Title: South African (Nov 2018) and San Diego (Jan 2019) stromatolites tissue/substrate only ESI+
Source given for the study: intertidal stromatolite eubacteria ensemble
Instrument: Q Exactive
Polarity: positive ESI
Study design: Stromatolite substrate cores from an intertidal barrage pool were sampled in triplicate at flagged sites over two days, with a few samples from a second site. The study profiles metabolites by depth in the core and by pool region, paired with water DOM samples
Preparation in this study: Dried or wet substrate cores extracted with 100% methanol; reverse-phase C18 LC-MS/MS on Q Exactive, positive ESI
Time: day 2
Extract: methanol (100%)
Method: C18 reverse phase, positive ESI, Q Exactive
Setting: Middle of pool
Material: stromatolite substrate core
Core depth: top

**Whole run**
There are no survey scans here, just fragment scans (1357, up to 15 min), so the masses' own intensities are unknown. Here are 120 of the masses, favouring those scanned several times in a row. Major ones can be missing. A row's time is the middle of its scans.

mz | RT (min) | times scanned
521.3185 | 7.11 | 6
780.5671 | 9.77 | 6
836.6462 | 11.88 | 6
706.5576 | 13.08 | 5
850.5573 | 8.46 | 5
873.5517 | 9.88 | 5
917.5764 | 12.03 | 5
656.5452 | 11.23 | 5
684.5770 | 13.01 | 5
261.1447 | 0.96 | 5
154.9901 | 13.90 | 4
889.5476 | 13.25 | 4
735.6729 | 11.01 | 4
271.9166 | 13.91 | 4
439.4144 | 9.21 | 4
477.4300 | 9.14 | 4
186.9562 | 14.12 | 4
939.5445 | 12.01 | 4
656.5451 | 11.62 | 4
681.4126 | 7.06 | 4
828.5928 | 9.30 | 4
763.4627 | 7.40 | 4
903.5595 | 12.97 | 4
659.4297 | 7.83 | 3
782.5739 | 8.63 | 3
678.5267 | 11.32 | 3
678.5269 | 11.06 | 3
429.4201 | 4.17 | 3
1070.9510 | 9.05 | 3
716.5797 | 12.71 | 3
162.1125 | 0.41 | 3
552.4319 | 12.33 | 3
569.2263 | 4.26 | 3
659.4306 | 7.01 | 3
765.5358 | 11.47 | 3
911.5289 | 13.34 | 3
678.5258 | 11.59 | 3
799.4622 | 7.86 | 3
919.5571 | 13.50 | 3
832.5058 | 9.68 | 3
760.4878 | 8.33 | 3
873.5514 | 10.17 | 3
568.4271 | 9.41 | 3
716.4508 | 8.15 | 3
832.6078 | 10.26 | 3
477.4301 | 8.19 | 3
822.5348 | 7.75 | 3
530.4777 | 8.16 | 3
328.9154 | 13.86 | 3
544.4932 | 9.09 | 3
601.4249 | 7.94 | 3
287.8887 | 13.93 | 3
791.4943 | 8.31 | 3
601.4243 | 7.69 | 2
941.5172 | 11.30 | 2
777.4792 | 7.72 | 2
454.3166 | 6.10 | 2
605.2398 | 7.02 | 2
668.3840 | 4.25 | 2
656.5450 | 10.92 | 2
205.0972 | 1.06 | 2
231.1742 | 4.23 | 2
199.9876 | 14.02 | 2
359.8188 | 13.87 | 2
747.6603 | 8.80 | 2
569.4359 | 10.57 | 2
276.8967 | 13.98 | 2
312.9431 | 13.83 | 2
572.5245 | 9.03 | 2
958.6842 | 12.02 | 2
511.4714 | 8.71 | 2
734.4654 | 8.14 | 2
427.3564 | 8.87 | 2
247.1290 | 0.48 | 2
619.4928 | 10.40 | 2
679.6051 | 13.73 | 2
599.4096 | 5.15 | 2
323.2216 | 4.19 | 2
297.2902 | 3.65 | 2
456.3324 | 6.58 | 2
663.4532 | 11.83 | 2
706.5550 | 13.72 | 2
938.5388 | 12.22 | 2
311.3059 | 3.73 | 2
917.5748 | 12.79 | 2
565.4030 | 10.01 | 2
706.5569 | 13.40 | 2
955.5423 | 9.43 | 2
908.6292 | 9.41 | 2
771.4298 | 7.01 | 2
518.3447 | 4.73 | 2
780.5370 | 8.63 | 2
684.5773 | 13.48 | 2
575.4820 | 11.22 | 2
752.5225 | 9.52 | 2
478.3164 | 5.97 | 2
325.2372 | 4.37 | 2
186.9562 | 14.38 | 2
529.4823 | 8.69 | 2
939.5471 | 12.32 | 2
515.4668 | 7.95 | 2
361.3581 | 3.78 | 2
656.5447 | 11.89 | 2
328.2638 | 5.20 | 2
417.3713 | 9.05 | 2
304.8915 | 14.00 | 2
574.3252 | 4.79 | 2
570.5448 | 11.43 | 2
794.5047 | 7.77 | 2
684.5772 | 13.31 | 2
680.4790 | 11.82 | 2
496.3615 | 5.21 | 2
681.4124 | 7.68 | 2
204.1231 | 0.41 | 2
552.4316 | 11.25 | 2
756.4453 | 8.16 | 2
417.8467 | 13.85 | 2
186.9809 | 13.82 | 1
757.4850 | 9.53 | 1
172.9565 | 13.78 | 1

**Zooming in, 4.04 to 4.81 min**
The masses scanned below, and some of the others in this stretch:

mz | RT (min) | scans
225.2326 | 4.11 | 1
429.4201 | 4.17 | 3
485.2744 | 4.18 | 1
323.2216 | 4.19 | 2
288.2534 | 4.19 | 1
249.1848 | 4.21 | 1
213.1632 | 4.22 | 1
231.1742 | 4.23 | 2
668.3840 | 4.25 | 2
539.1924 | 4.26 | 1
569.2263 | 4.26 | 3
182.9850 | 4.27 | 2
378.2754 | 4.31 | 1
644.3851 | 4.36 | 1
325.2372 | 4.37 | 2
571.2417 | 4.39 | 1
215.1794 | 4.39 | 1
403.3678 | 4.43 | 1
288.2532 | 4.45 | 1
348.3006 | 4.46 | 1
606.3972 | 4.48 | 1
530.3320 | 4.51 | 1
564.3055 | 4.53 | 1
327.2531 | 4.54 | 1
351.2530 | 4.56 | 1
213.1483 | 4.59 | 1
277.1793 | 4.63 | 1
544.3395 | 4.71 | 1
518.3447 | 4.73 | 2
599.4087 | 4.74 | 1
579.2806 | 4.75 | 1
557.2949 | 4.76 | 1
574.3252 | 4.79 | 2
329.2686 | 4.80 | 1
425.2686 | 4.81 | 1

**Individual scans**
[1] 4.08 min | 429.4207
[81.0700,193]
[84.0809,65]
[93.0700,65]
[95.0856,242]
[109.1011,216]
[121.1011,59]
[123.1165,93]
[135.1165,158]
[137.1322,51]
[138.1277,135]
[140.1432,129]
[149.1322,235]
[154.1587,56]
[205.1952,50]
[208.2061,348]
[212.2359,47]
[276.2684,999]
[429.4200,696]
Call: Tentatively CC(C)=CCNCCCCN(CC=C(C)C)CC1C(C)=CCC2C(C)(C)CCCC12C or a related isomer (C29H52N2, [M+H]+). (p = 0.51).
Assigned peaks: 429.4200 = precursor | 276.2684 = C19H34N+ | 208.2061 = C14H26N+ | 205.1952 = C15H25+ | 154.1587 = C10H20N+ | 149.1322 = C11H17+ | 140.1432 = C9H18N+ | 138.1277 = C9H16N+ | 137.1322 = C10H17+ | 135.1165 = C10H15+ | 123.1165 = C9H15+ | 121.1011 = C9H13+ | 109.1011 = C8H13+ | 95.0856 = C7H11+ | 93.0700 = C7H9+ | 84.0809 = C5H10N+ | 81.0700 = C6H9+
Ranked candidates for C29H52N2 [M+H]+: CC(C)=CCNCCCCN(CC=C(C)C)CC1C(C)=CCC2C(C)(C)CCCC12C (0.19) | CC(C)=CCCC(C)=CCCC(C)=CCNCCCCNCC=C(C)CCC=C(C)C (in silico) (0.10) | something else (0.71)

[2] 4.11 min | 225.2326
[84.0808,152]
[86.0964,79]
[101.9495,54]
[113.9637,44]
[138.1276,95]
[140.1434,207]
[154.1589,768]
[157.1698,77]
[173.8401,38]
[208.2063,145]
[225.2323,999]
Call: Likely formula C14H28N2 ([M+H]+, ion C14H29N2+). (p = 0.96).
Assigned peaks: 225.2323 = precursor | 208.2063 = C14H26N+ | 157.1698 = C9H21N2+ | 154.1589 = C10H20N+ | 140.1434 = C9H18N+ | 138.1276 = C9H16N+ | 86.0964 = C5H12N+ | 84.0808 = C5H10N+

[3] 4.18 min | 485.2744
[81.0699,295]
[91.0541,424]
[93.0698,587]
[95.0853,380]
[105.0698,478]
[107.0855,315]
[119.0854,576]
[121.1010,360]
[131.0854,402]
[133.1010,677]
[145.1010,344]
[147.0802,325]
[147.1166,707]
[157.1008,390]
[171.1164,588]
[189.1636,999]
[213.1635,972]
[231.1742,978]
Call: A weak lead: MGMG 16:4, C25H40O9, [M+H]+. (p = 0.59).
Assigned peaks: 231.1742 = C16H23O+ | 213.1635 = C16H21+ | 189.1636 = C14H21+ | 171.1164 = C13H15+ | 157.1008 = C12H13+ | 147.1166 = C11H15+ | 147.0802 = C10H11O+ | 145.1010 = C11H13+ | 133.1010 = C10H13+ | 131.0854 = C10H11+ | 121.1010 = C9H13+ | 119.0854 = C9H11+ | 107.0855 = C8H11+ | 105.0698 = C8H9+ | 95.0853 = C7H11+ | 93.0698 = C7H9+ | 91.0541 = C7H7+ | 81.0699 = C6H9+

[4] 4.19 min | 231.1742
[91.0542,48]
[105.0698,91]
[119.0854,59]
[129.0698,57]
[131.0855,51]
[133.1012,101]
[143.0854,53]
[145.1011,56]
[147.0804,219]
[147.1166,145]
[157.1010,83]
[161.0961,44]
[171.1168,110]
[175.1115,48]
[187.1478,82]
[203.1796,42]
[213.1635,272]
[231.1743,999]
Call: Ion formula C16H23O+; adduct and structure open. (p = 1.00).
Assigned peaks: 231.1743 = precursor | 213.1635 = C16H21+ | 203.1796 = C15H23+ | 187.1478 = C14H19+ | 175.1115 = C12H15O+ | 171.1168 = C13H15+ | 161.0961 = C11H13O+ | 157.1010 = C12H13+ | 147.1166 = C11H15+ | 147.0804 = C10H11O+ | 145.1011 = C11H13+ | 143.0854 = C11H11+ | 133.1012 = C10H13+ | 131.0855 = C10H11+ | 129.0698 = C10H9+ | 119.0854 = C9H11+ | 105.0698 = C8H9+ | 91.0542 = C7H7+

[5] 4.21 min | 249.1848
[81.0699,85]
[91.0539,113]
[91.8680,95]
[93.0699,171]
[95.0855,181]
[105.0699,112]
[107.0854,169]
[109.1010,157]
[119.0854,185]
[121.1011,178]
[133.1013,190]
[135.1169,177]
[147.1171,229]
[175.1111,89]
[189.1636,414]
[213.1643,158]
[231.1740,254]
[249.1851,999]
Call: Ion formula C16H25O2+; adduct and structure open. (p = 1.00).
Assigned peaks: 249.1851 = precursor | 231.1740 = C16H23O+ | 213.1643 = C16H21+ | 189.1636 = C14H21+ | 175.1111 = C12H15O+ | 147.1171 = C11H15+ | 135.1169 = C10H15+ | 133.1013 = C10H13+ | 121.1011 = C9H13+ | 119.0854 = C9H11+ | 109.1010 = C8H13+ | 107.0854 = C8H11+ | 105.0699 = C8H9+ | 95.0855 = C7H11+ | 93.0699 = C7H9+ | 91.0539 = C7H7+ | 81.0699 = C6H9+

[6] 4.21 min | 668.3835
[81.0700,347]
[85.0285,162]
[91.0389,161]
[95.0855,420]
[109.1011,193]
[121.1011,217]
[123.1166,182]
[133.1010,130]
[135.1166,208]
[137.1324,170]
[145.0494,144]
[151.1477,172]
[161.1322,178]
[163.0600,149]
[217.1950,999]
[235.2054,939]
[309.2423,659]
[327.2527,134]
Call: Best ion formula, uncertain: C31H58NO14+.
Assigned peaks: 327.2527 = C19H35O4+ | 309.2423 = C19H33O3+ | 235.2054 = C16H27O+ | 217.1950 = C16H25+ | 163.0600 = C6H11O5+ | 161.1322 = C12H17+ | 151.1477 = C11H19+ | 145.0494 = C6H9O4+ | 137.1324 = C10H17+ | 135.1166 = C10H15+ | 133.1010 = C10H13+ | 123.1166 = C9H15+ | 121.1011 = C9H13+ | 109.1011 = C8H13+ | 95.0855 = C7H11+ | 91.0389 = C3H7O3+ | 85.0285 = C4H5O2+ | 81.0700 = C6H9+

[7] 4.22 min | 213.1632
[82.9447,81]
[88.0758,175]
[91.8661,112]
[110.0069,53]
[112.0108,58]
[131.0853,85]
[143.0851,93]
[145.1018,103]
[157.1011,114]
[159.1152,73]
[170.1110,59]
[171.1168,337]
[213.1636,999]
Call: Best ion formula, uncertain: C16H21+. (p = 0.79).
Assigned peaks: 213.1636 = precursor | 171.1168 = C13H15+ | 157.1011 = C12H13+ | 145.1018 = C11H13+ | 143.0851 = C11H11+ | 131.0853 = C10H11+

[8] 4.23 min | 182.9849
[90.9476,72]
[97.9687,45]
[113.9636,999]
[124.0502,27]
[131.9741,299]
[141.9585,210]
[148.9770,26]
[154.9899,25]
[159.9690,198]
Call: Likely inorganic or metal-containing ion. (p = 0.80)

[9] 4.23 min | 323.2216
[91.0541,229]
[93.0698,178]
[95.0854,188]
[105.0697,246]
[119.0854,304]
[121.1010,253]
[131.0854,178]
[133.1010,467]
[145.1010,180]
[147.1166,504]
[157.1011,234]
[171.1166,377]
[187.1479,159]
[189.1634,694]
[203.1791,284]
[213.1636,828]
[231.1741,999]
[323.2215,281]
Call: Ion formula C19H31O4+; adduct and structure open. (p = 1.00).
Assigned peaks: 323.2215 = precursor | 231.1741 = C16H23O+ | 213.1636 = C16H21+ | 203.1791 = C15H23+ | 189.1634 = C14H21+ | 187.1479 = C14H19+ | 171.1166 = C13H15+ | 157.1011 = C12H13+ | 147.1166 = C11H15+ | 145.1010 = C11H13+ | 133.1010 = C10H13+ | 131.0854 = C10H11+ | 121.1010 = C9H13+ | 119.0854 = C9H11+ | 105.0697 = C8H9+ | 95.0854 = C7H11+ | 93.0698 = C7H9+ | 91.0541 = C7H7+

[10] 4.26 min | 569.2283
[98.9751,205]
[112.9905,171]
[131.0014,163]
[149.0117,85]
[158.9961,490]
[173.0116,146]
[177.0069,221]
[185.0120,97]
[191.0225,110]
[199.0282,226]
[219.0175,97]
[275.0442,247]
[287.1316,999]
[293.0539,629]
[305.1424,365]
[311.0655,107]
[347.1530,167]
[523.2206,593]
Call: Ranked ion formulas (unconfirmed): C25H37N4O9S+, score 0.10.

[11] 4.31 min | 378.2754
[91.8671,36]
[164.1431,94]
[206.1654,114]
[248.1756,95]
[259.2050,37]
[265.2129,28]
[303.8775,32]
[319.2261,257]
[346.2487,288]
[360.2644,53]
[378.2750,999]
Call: Likely formula C21H35N3O3 ([M+H]+, ion C21H36N3O3+). (p = 0.96).
Assigned peaks: 378.2750 = precursor | 360.2644 = C21H34N3O2+ | 346.2487 = C20H32N3O2+ | 319.2261 = C20H31O3+ | 259.2050 = C18H27O+ | 248.1756 = C14H22N3O+ | 206.1654 = C12H20N3+ | 164.1431 = C11H18N+

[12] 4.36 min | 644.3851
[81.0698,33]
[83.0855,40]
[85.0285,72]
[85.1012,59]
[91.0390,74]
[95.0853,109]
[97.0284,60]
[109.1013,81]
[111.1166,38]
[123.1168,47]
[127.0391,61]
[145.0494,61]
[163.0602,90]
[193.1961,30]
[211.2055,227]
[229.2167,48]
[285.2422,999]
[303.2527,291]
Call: Best ion formula, uncertain: C29H58NO14+.
Assigned peaks: 303.2527 = C17H35O4+ | 285.2422 = C17H33O3+ | 229.2167 = C14H29O2+ | 211.2055 = C14H27O+ | 163.0602 = C6H11O5+ | 145.0494 = C6H9O4+ | 127.0391 = C6H7O3+ | 123.1168 = C9H15+ | 109.1013 = C8H13+ | 97.0284 = C5H5O2+ | 95.0853 = C7H11+ | 91.0390 = C3H7O3+ | 85.1012 = C6H13+ | 85.0285 = C4H5O2+

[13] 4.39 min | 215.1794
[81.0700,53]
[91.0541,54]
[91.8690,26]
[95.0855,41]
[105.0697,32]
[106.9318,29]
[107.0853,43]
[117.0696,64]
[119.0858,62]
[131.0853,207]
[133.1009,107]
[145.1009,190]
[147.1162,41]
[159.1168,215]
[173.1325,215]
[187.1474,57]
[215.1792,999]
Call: Ion formula C16H23+; adduct and structure open. (p = 1.00).
Assigned peaks: 215.1792 = precursor | 187.1474 = C14H19+ | 173.1325 = C13H17+ | 159.1168 = C12H15+ | 147.1162 = C11H15+ | 145.1009 = C11H13+ | 133.1009 = C10H13+ | 131.0853 = C10H11+ | 119.0858 = C9H11+ | 117.0696 = C9H9+ | 107.0853 = C8H11+ | 105.0697 = C8H9+ | 95.0855 = C7H11+ | 91.0541 = C7H7+ | 81.0700 = C6H9+

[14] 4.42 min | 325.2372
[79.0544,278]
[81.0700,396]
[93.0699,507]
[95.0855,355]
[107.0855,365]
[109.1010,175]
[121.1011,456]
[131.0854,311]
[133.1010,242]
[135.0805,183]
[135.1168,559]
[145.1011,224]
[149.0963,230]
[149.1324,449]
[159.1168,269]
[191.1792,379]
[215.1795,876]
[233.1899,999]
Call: Likely the lipid MG 16:3 (C19H32O4, [M+H]+). (p = 0.88).
Assigned peaks: 233.1899 = C16H25O+ | 215.1795 = C16H23+ | 191.1792 = C14H23+ | 159.1168 = C12H15+ | 149.1324 = C11H17+ | 149.0963 = C10H13O+ | 145.1011 = C11H13+ | 135.1168 = C10H15+ | 135.0805 = C9H11O+ | 133.1010 = C10H13+ | 131.0854 = C10H11+ | 121.1011 = C9H13+ | 109.1010 = C8H13+ | 107.0855 = C8H11+ | 95.0855 = C7H11+ | 93.0699 = C7H9+ | 81.0700 = C6H9+ | 79.0544 = C6H7+

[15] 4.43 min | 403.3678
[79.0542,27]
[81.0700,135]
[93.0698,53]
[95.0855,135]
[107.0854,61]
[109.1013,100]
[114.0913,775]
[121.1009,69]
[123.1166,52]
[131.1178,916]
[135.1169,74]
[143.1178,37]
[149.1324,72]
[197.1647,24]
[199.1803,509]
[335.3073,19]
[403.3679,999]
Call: Likely formula C26H46N2O ([M+H]+, ion C26H47N2O+). (p = 0.99). Class: Prenol lipids.
Assigned peaks: 403.3679 = precursor | 199.1803 = C11H23N2O+ | 149.1324 = C11H17+ | 143.1178 = C7H15N2O+ | 135.1169 = C10H15+ | 131.1178 = C6H15N2O+ | 123.1166 = C9H15+ | 121.1009 = C9H13+ | 114.0913 = C6H12NO+ | 109.1013 = C8H13+ | 107.0854 = C8H11+ | 95.0855 = C7H11+ | 93.0698 = C7H9+ | 81.0700 = C6H9+
Ranked candidates for C26H46N2O [M+H]+: CC(=O)NCCCCN(CC=C(C)C)CC=C(C)CCC=C(C)CCC=C(C)C (in silico) (0.16) | something else (0.84)

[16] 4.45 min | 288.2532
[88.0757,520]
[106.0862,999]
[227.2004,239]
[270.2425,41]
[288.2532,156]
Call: [M+H]+ of C16H33NO3: Lauryl diethanolamide, CCCCCCCCCCCC(=O)N(CCO)CCO, or an isomer much like it. (p = 0.99). Class: Fatty Acyls.
Assigned peaks: 288.2532 = precursor | 270.2425 = C16H32NO2+ | 227.2004 = C14H27O2+ | 106.0862 = C4H12NO2+ | 88.0757 = C4H10NO+
Ranked candidates for C16H33NO3 [M+H]+: Lauryl diethanolamide, CCCCCCCCCCCC(=O)N(CCO)CCO (0.16) | something else (0.84)

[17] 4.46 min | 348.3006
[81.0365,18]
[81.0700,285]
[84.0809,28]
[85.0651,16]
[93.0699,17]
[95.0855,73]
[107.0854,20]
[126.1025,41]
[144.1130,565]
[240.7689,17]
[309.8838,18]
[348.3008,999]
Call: Best ion formula, uncertain: C21H38N3O+. (p = 0.83).
Assigned peaks: 348.3008 = precursor | 144.1130 = C6H14N3O+ | 126.1025 = C6H12N3+ | 95.0855 = C7H11+ | 84.0809 = C5H10N+ | 81.0700 = C6H9+

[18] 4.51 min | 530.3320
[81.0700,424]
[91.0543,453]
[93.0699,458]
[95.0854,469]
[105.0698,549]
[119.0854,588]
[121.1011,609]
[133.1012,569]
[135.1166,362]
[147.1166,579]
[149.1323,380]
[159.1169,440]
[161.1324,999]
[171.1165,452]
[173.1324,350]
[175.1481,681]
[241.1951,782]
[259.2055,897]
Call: Likely formula C27H44O9 ([M+NH4]+, ion C27H48NO9+). (p = 0.97).
Assigned peaks: 259.2055 = C18H27O+ | 241.1951 = C18H25+ | 175.1481 = C13H19+ | 173.1324 = C13H17+ | 171.1165 = C13H15+ | 161.1324 = C12H17+ | 159.1169 = C12H15+ | 149.1323 = C11H17+ | 147.1166 = C11H15+ | 135.1166 = C10H15+ | 133.1012 = C10H13+ | 121.1011 = C9H13+ | 119.0854 = C9H11+ | 105.0698 = C8H9+ | 95.0854 = C7H11+ | 93.0699 = C7H9+ | 91.0543 = C7H7+ | 81.0700 = C6H9+

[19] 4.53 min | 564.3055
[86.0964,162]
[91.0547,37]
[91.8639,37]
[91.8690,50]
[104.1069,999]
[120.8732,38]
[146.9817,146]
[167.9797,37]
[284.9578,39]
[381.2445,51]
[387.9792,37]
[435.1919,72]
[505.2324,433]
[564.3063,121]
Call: A weak lead: LPC 20:5, C28H48NO7P, [M+Na]+. (p = 0.66).
Assigned peaks: 564.3063 = precursor | 505.2324 = C25H39NaO7P+ | 435.1919 = C21H33NaO6P+ | 146.9817 = C2H5NaO4P+ | 104.1069 = C5H14NO+ | 86.0964 = C5H12N+

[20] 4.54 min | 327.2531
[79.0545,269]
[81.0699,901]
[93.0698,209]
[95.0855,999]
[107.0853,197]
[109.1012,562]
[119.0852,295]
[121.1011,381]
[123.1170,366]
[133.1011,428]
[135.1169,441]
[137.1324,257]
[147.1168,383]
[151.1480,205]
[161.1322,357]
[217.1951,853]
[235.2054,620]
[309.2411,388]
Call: A weak lead: MG 16:2, C19H34O4, [M+H]+. (p = 0.68).
Assigned peaks: 309.2411 = C19H33O3+ | 235.2054 = C16H27O+ | 217.1951 = C16H25+ | 161.1322 = C12H17+ | 151.1480 = C11H19+ | 147.1168 = C11H15+ | 137.1324 = C10H17+ | 135.1169 = C10H15+ | 133.1011 = C10H13+ | 123.1170 = C9H15+ | 121.1011 = C9H13+ | 119.0852 = C9H11+ | 109.1012 = C8H13+ | 107.0853 = C8H11+ | 95.0855 = C7H11+ | 93.0698 = C7H9+ | 81.0699 = C6H9+ | 79.0545 = C6H7+

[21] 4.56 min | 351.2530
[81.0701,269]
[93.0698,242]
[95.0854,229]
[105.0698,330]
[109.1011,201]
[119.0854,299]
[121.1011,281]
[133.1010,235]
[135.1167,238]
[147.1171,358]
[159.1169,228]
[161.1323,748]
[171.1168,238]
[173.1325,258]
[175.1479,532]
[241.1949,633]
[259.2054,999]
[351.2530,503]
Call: Ion formula C21H35O4+; adduct and structure open. (p = 1.00).
Assigned peaks: 351.2530 = precursor | 259.2054 = C18H27O+ | 241.1949 = C18H25+ | 175.1479 = C13H19+ | 173.1325 = C13H17+ | 171.1168 = C13H15+ | 161.1323 = C12H17+ | 159.1169 = C12H15+ | 147.1171 = C11H15+ | 135.1167 = C10H15+ | 133.1010 = C10H13+ | 121.1011 = C9H13+ | 119.0854 = C9H11+ | 109.1011 = C8H13+ | 105.0698 = C8H9+ | 95.0854 = C7H11+ | 93.0698 = C7H9+ | 81.0701 = C6H9+

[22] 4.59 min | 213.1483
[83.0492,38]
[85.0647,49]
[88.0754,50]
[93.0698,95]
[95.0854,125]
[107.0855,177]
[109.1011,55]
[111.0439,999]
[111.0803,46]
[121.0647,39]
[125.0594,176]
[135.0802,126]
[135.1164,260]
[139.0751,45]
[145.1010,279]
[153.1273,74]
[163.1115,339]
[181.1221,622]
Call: Ion formula C12H21O3+; adduct and structure open. (p = 1.00).
Assigned peaks: 181.1221 = C11H17O2+ | 163.1115 = C11H15O+ | 153.1273 = C10H17O+ | 145.1010 = C11H13+ | 139.0751 = C8H11O2+ | 135.1164 = C10H15+ | 135.0802 = C9H11O+ | 125.0594 = C7H9O2+ | 111.0803 = C7H11O+ | 111.0439 = C6H7O2+ | 109.1011 = C8H13+ | 107.0855 = C8H11+ | 95.0854 = C7H11+ | 93.0698 = C7H9+ | 85.0647 = C5H9O+

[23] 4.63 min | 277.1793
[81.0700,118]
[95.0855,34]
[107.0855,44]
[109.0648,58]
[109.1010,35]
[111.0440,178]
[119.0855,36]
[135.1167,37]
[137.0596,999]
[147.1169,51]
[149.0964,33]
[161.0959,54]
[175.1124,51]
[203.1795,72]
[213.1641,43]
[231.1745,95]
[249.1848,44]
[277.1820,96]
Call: Ion formula C17H25O3+; adduct and structure open. (p = 1.00).
Assigned peaks: 277.1820 = precursor | 249.1848 = C16H25O2+ | 231.1745 = C16H23O+ | 213.1641 = C16H21+ | 203.1795 = C15H23+ | 175.1124 = C12H15O+ | 161.0959 = C11H13O+ | 147.1169 = C11H15+ | 137.0596 = C8H9O2+ | 111.0440 = C6H7O2+ | 109.0648 = C7H9O+ | 107.0855 = C8H11+ | 81.0700 = C6H9+

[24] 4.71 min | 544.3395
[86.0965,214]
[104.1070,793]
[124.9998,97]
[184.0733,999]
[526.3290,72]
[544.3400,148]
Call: Lipid: LPC 20:4 (C28H50NO7P, [M+H]+). Double-bond position and branching are not determined.
Assigned peaks: 544.3400 = precursor | 526.3290 = C28H49NO6P+ | 184.0733 = C5H15NO4P+ | 124.9998 = C2H6O4P+ | 104.1070 = C5H14NO+ | 86.0965 = C5H12N+

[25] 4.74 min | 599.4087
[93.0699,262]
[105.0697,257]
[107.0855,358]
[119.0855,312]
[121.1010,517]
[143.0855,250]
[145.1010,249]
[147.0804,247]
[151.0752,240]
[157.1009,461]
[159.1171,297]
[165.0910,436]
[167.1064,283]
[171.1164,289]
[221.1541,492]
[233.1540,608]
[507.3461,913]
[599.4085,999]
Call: Best ion formula, uncertain: C40H55O4+. (p = 0.79).
Assigned peaks: 599.4085 = precursor | 507.3461 = C33H47O4+ | 233.1540 = C15H21O2+ | 221.1541 = C14H21O2+ | 171.1164 = C13H15+ | 167.1064 = C10H15O2+ | 165.0910 = C10H13O2+ | 159.1171 = C12H15+ | 157.1009 = C12H13+ | 151.0752 = C9H11O2+ | 147.0804 = C10H11O+ | 145.1010 = C11H13+ | 143.0855 = C11H11+ | 121.1010 = C9H13+ | 119.0855 = C9H11+ | 107.0855 = C8H11+ | 105.0697 = C8H9+ | 93.0699 = C7H9+

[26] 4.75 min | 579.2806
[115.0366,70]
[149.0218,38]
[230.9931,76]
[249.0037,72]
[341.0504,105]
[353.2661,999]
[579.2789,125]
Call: Likely the lipid SQMG 16:0 (C25H48O11S, [M+Na]+). (p = 0.73).
Assigned peaks: 579.2789 = precursor | 353.2661 = C19H38NaO4+ | 341.0504 = C9H18NaO10S+ | 115.0366 = C3H8NaO3+

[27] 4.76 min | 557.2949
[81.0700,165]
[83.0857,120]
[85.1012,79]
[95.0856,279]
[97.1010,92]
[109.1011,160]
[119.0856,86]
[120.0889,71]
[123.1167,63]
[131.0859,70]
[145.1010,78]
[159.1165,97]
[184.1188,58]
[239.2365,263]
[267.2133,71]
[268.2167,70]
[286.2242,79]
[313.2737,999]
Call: Fragments with one fitting formula: 159.1165 C12H15+, 145.1010 C11H13+, 131.0859 C10H11+, 123.1167 C9H15+, 119.0856 C9H11+, 109.1011 C8H13+, 97.1010 C7H13+, 95.0856 C7H11+, 85.1012 C6H13+, 83.0857 C6H11+, 81.0700 C6H9+.

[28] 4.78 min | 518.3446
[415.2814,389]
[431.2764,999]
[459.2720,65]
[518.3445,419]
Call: Best ion formula, uncertain: C28H49NNaO6+. A better scan would help confirm this. (p = 0.73).
Assigned peaks: 518.3445 = precursor | 459.2720 = C25H40NaO6+ | 431.2764 = C24H40NaO5+ | 415.2814 = C24H40NaO4+

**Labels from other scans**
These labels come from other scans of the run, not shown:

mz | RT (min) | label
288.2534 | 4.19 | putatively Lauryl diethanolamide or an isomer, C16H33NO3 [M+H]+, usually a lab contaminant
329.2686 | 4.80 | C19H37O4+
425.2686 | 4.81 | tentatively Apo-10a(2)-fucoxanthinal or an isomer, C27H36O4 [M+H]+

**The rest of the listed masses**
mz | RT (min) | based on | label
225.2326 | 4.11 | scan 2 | probably C14H28N2 [M+H]+
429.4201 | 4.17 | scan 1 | tentatively CC(C)=CCNCCCCN(CC=C(C)C)CC1C(C)=CCC2C(C)(C)CCCC12C or an isomer, C29H52N2 [M+H]+
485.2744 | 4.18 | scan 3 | tentatively MGMG 16:4, C25H40O9 [M+H]+
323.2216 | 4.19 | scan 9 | C19H31O4+
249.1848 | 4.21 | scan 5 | C16H25O2+
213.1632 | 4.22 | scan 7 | tentatively C16H21+
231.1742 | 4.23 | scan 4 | C16H23O+
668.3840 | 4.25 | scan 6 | tentatively C31H58NO14+
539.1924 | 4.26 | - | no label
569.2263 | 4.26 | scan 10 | no label
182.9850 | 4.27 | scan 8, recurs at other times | probably an inorganic or metal-containing ion (perhaps background, or a peak's tail)
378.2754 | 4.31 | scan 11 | probably C21H35N3O3 [M+H]+
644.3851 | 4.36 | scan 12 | tentatively C29H58NO14+
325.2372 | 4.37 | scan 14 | likely MG 16:3, C19H32O4 [M+H]+
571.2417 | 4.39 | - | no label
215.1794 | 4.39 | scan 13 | C16H23+
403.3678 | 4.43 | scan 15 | probably C26H46N2O [M+H]+
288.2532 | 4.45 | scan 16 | Lauryl diethanolamide or an isomer, C16H33NO3 [M+H]+, usually a lab contaminant
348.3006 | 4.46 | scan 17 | tentatively C21H38N3O+
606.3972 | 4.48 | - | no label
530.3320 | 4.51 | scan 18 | probably C27H44O9 [M+NH4]+
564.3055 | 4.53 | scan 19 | tentatively LPC 20:5, C28H48NO7P [M+Na]+
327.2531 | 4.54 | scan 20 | tentatively MG 16:2, C19H34O4 [M+H]+
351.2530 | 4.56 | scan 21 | C21H35O4+
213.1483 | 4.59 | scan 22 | C12H21O3+
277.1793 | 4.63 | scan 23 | C17H25O3+
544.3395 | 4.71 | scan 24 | LPC 20:4, C28H50NO7P [M+H]+
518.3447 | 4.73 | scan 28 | tentatively C28H49NNaO6+
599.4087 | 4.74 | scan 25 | tentatively C40H55O4+
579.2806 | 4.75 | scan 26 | likely SQMG 16:0, C25H48O11S [M+Na]+
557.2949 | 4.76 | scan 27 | no label
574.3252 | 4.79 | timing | probably [M+NH4]+ of the molecule that gives 579.2806 (likely SQMG 16:0)

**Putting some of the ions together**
- At 4.75 min, 2 masses probably come from one molecule, likely SQMG 16:0 (C25H48O11S): 579.2806 [M+Na]+ and 574.3252 [M+NH4]+.